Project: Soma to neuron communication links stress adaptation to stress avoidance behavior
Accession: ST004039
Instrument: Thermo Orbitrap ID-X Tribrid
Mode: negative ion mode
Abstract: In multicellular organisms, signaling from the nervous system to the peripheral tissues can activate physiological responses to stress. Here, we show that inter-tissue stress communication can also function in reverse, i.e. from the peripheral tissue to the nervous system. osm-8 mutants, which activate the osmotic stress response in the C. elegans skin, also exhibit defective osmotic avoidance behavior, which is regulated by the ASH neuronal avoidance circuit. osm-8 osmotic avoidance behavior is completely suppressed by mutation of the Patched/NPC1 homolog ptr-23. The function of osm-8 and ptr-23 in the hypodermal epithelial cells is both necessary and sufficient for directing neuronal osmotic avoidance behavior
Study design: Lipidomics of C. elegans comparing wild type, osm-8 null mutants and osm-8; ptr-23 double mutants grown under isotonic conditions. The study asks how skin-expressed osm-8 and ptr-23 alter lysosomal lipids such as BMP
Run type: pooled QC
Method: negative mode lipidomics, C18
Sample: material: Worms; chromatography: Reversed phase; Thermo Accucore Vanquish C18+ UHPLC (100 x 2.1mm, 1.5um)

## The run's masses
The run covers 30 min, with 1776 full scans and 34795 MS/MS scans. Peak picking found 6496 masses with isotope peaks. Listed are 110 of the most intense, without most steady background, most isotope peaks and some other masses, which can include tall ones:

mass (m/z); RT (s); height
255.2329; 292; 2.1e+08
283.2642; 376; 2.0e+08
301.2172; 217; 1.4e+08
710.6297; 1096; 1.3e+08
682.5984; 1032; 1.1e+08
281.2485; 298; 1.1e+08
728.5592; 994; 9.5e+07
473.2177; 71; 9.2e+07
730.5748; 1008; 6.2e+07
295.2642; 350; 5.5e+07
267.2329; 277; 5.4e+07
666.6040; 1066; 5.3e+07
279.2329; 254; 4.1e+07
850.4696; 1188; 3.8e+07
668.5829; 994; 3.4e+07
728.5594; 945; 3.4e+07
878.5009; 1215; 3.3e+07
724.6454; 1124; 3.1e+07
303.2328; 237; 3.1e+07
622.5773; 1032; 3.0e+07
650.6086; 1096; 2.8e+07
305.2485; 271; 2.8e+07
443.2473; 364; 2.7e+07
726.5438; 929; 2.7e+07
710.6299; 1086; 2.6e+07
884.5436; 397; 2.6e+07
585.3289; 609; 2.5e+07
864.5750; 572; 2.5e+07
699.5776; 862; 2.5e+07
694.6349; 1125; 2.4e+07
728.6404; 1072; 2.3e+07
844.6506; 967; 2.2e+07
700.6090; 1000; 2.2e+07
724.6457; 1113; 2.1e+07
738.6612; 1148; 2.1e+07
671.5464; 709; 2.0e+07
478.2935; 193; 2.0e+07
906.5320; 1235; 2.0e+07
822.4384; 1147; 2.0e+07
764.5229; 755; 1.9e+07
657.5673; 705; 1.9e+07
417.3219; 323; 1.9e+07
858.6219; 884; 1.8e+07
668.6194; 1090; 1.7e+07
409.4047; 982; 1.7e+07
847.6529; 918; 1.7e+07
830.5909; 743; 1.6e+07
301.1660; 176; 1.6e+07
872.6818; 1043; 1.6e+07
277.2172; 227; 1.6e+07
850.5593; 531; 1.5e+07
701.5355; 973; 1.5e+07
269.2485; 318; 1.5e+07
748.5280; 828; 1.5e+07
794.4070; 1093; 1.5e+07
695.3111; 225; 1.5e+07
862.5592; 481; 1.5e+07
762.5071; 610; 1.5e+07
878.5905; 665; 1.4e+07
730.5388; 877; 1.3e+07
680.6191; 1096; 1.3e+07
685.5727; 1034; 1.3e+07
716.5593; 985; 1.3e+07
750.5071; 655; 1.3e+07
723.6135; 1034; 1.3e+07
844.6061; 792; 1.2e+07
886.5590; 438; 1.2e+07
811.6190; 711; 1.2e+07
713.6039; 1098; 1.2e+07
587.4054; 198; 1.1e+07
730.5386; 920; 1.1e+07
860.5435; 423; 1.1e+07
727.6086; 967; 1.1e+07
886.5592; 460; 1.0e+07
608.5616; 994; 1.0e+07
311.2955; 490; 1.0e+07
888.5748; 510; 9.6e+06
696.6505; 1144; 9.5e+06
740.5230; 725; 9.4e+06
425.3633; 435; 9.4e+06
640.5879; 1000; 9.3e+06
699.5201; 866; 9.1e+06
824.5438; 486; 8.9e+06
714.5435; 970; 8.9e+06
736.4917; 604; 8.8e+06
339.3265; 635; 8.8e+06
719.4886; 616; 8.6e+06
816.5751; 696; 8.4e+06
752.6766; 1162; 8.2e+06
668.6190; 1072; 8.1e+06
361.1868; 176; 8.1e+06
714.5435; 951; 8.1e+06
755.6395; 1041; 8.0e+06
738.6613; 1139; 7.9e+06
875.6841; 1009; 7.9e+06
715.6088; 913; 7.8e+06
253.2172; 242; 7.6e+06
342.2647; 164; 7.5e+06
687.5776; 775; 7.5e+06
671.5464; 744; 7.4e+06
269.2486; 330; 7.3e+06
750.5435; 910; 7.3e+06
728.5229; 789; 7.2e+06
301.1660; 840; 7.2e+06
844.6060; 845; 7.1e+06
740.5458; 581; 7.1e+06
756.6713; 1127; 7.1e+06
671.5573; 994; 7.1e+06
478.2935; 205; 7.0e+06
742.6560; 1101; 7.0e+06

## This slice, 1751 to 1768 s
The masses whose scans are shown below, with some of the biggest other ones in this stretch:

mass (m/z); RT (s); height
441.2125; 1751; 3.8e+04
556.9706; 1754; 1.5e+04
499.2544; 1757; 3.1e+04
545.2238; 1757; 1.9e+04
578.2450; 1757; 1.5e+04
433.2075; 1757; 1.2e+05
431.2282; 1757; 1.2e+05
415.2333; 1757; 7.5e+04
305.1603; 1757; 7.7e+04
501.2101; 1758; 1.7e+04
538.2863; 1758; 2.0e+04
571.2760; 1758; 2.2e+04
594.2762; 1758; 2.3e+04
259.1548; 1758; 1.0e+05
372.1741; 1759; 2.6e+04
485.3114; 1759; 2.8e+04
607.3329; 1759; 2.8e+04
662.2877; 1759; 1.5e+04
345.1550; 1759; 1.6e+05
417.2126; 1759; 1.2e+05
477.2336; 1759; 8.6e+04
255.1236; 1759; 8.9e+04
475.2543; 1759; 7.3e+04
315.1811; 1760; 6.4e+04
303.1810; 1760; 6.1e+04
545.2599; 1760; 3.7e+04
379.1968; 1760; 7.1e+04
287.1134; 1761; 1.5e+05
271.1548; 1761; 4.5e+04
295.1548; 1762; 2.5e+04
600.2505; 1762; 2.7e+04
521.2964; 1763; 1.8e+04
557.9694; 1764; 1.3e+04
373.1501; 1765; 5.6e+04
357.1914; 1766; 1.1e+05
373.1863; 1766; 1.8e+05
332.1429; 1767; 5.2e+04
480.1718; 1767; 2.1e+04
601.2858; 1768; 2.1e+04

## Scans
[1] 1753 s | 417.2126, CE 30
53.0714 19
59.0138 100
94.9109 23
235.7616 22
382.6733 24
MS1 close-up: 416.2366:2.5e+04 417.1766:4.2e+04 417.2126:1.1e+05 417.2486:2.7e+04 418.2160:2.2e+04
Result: Best ion formula, uncertain: C20H33O9-.
Annotated peaks: 59.0138: C2H3O2-

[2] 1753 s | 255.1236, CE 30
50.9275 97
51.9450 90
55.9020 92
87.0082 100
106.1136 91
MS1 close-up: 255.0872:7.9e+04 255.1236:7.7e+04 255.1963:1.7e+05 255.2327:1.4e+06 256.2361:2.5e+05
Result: The ion is C13H19O5-. The spectrum may be mixed.

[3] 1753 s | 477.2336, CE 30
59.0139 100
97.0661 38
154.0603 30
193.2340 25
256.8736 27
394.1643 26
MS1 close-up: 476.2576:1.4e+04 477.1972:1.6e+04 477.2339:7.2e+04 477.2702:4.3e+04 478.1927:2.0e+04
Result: Best ion formula, uncertain: C22H37O11-. A better scan would help confirm this. The spectrum may be mixed.
Annotated peaks: 59.0139: C2H3O2-; 97.0661: C6H9O-; 394.1643: C20H26O8-•

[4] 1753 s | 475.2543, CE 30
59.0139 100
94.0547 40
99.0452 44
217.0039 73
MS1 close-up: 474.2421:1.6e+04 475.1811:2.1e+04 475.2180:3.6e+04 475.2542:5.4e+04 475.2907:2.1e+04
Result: Best ion formula, uncertain: C23H39O10-. This ion alone may not settle the call. The spectrum may be mixed.
Annotated peaks: 59.0139: C2H3O2-; 99.0452: C5H7O2-

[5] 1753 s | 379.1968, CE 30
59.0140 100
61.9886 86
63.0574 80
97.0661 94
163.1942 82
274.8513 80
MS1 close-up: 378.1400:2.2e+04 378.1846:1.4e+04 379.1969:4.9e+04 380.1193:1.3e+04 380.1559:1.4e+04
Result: Best ion formula, uncertain: C17H31O9-. A better scan would help confirm this. Some main peaks are unassigned, so the spectrum may be mixed. The spectrum may be mixed.

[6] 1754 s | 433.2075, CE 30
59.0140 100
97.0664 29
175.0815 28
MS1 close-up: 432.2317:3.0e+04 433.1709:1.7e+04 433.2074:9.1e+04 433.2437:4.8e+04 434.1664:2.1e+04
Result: Best ion formula, uncertain: C20H33O10-.
Annotated peaks: 59.0140: C2H3O2-; 97.0664: C6H9O-

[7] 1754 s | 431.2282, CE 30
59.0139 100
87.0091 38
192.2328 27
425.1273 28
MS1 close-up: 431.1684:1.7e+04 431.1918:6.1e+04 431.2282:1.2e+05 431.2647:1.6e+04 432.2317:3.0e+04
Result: Best ion formula, uncertain: C21H35O9-. The spectrum may be mixed.
Annotated peaks: 59.0139: C2H3O2-; 87.0091: C3H3O3-

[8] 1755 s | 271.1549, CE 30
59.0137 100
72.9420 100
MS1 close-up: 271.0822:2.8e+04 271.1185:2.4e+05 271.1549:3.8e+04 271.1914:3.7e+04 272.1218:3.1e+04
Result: The ion is C14H23O5-. A better scan would help confirm this. The spectrum may be mixed.
Annotated peaks: 59.0137: C2H3O2-

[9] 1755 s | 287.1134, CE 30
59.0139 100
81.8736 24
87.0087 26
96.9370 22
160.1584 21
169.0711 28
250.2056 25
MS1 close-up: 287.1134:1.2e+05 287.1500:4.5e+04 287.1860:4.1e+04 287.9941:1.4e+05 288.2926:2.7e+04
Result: Best ion formula, uncertain: C13H19O7-.
Annotated peaks: 59.0139: C2H3O2-; 87.0087: C3H3O3-; 169.0711: C5H13O6-

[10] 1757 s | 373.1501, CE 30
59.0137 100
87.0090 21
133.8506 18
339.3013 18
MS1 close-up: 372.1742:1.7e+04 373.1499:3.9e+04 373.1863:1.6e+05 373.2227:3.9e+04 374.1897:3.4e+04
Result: The ion is C17H25O9-.
Annotated peaks: 59.0137: C2H3O2-; 87.0090: C3H3O3-

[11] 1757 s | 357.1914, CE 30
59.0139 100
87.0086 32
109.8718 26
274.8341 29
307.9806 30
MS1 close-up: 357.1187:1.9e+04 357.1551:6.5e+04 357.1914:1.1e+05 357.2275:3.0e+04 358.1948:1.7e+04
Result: The ion is C18H29O7-.
Annotated peaks: 59.0139: C2H3O2-; 87.0086: C3H3O3-

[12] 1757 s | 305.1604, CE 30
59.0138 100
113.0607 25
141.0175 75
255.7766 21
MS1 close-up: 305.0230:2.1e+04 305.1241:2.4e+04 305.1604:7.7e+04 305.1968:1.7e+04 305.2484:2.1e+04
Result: The ion is C14H25O7-. This ion alone may not settle the call.
Annotated peaks: 59.0138: C2H3O2-; 113.0607: C6H9O2-

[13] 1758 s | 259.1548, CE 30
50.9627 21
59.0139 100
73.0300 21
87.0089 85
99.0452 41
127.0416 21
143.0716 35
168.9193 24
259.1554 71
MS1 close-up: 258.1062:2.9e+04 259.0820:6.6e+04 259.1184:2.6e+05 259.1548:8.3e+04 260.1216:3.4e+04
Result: The ion is C13H23O5-.
Annotated peaks: 59.0139: C2H3O2-; 73.0300: C3H5O2-; 87.0089: C3H3O3-; 99.0452: C5H7O2-; 143.0716: C7H11O3-; 259.1554: C13H23O5- (precursor)

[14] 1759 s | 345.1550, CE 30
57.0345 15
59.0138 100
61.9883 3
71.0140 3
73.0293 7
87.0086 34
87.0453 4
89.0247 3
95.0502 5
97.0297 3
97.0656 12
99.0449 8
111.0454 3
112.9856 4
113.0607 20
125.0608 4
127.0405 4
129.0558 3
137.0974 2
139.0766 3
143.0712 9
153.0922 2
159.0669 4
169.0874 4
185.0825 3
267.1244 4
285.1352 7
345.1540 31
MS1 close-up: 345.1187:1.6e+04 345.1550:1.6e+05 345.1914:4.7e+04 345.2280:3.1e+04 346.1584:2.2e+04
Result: The ion is C16H25O8-.
Annotated peaks: 57.0345: C3H5O-; 59.0138: C2H3O2-; 73.0293: C3H5O2-; 87.0086: C3H3O3-; 87.0453: C4H7O2-; 95.0502: C6H7O-; 97.0656: C6H9O-; 99.0449: C5H7O2-; 113.0607: C6H9O2-; 127.0405: C6H7O3-; 143.0712: C7H11O3-; 159.0669: C7H11O4-; 267.1244: C14H19O5-; 285.1352: C14H21O6-; 345.1540: C16H25O8- (precursor)

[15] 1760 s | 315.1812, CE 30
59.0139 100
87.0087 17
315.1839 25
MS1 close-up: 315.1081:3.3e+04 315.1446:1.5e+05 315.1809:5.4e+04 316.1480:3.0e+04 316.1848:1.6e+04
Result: The ion is C16H27O6-.
Annotated peaks: 59.0139: C2H3O2-; 87.0087: C3H3O3-; 315.1839: C16H27O6- (precursor)

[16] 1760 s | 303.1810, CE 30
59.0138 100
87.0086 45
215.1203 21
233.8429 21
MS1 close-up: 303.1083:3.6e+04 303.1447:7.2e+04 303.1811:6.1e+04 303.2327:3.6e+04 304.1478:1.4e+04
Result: The ion is C15H27O6-.
Annotated peaks: 59.0138: C2H3O2-; 87.0086: C3H3O3-

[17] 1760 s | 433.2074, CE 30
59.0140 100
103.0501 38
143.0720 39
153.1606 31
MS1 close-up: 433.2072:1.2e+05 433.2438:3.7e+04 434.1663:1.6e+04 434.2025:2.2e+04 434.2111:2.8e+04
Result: The ion is C20H33O10-.
Annotated peaks: 59.0140: C2H3O2-; 143.0720: C7H11O3-

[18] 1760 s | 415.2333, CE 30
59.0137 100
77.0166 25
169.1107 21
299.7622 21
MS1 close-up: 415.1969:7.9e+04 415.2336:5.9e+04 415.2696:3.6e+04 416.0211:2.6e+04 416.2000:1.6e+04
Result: The ion is C21H35O8-.
Annotated peaks: 59.0137: C2H3O2-

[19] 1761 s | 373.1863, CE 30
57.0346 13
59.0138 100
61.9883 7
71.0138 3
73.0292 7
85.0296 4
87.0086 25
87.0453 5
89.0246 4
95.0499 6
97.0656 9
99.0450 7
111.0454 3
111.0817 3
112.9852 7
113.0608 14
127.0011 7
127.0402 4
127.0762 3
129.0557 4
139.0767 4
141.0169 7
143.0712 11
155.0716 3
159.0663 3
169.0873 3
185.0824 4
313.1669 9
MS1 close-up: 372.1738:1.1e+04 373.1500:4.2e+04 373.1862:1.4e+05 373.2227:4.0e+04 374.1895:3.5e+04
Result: The ion is C18H29O8-.
Annotated peaks: 57.0346: C3H5O-; 59.0138: C2H3O2-; 73.0292: C3H5O2-; 87.0086: C3H3O3-; 87.0453: C4H7O2-; 95.0499: C6H7O-; 97.0656: C6H9O-; 99.0450: C5H7O2-; 113.0608: C6H9O2-; 129.0557: C6H9O3-; 143.0712: C7H11O3-

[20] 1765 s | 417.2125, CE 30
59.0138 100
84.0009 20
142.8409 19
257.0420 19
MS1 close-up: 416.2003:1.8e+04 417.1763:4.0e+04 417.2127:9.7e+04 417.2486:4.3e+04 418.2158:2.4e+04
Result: The ion is C20H33O9-. A better scan would help confirm this. The spectrum may be mixed.
Annotated peaks: 59.0138: C2H3O2-

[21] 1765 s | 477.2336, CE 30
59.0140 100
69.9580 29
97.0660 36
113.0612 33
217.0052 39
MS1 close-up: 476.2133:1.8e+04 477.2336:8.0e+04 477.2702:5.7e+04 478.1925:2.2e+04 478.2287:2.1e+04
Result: Best ion formula, uncertain: C22H37O11-. A better scan would help confirm this.
Annotated peaks: 59.0140: C2H3O2-; 97.0660: C6H9O-; 113.0612: C6H9O2-

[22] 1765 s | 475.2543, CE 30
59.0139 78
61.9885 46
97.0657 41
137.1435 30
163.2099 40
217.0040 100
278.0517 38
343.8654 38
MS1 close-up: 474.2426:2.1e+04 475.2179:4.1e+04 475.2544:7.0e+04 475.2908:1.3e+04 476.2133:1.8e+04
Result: Best ion formula, uncertain: C23H39O10-. A better scan would help confirm this. Some main peaks are unassigned, so the spectrum may be mixed. The spectrum may be mixed.

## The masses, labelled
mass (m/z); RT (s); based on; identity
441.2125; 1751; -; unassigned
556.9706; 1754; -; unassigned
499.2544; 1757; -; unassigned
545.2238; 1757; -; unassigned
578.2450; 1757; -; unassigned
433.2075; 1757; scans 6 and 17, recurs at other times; tentatively C20H33O10- (perhaps background, or a peak's tail)
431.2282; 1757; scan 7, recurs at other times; tentatively C21H35O9- (the spectrum may be mixed) (perhaps background, or a peak's tail)
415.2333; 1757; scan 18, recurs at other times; C21H35O8- (perhaps background, or a peak's tail)
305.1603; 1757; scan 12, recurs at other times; probably C14H25O7- (perhaps background, or a peak's tail)
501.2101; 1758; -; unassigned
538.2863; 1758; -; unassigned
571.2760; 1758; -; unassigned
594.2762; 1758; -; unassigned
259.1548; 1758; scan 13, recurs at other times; C13H23O5- (perhaps background, or a peak's tail)
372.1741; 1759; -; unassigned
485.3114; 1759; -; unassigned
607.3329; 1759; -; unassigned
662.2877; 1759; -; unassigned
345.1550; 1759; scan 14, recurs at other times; C16H25O8- (perhaps background, or a peak's tail)
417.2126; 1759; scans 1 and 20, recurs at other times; tentatively C20H33O9- (perhaps background, or a peak's tail)
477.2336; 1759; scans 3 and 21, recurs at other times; tentatively C22H37O11- (the spectrum may be mixed) (perhaps background, or a peak's tail)
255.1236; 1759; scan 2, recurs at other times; probably C13H19O5- (the spectrum may be mixed) (perhaps background, or a peak's tail)
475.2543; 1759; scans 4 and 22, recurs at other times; tentatively C23H39O10- (the spectrum may be mixed) (perhaps background, or a peak's tail)
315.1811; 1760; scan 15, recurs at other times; C16H27O6- (perhaps background, or a peak's tail)
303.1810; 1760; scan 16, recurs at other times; C15H27O6- (perhaps background, or a peak's tail)
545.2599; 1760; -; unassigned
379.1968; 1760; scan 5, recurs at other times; tentatively C17H31O9- (the spectrum may be mixed) (perhaps background, or a peak's tail)
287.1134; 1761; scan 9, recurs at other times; tentatively C13H19O7- (perhaps background, or a peak's tail)
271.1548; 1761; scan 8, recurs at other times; probably C14H23O5- (the spectrum may be mixed) (perhaps background, or a peak's tail)
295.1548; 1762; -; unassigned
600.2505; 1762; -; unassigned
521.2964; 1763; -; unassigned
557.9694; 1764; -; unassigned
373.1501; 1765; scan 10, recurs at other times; C17H25O9- (perhaps background, or a peak's tail)
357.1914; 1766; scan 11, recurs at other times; C18H29O7- (perhaps background, or a peak's tail)
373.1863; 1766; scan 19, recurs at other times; C18H29O8- (perhaps background, or a peak's tail)
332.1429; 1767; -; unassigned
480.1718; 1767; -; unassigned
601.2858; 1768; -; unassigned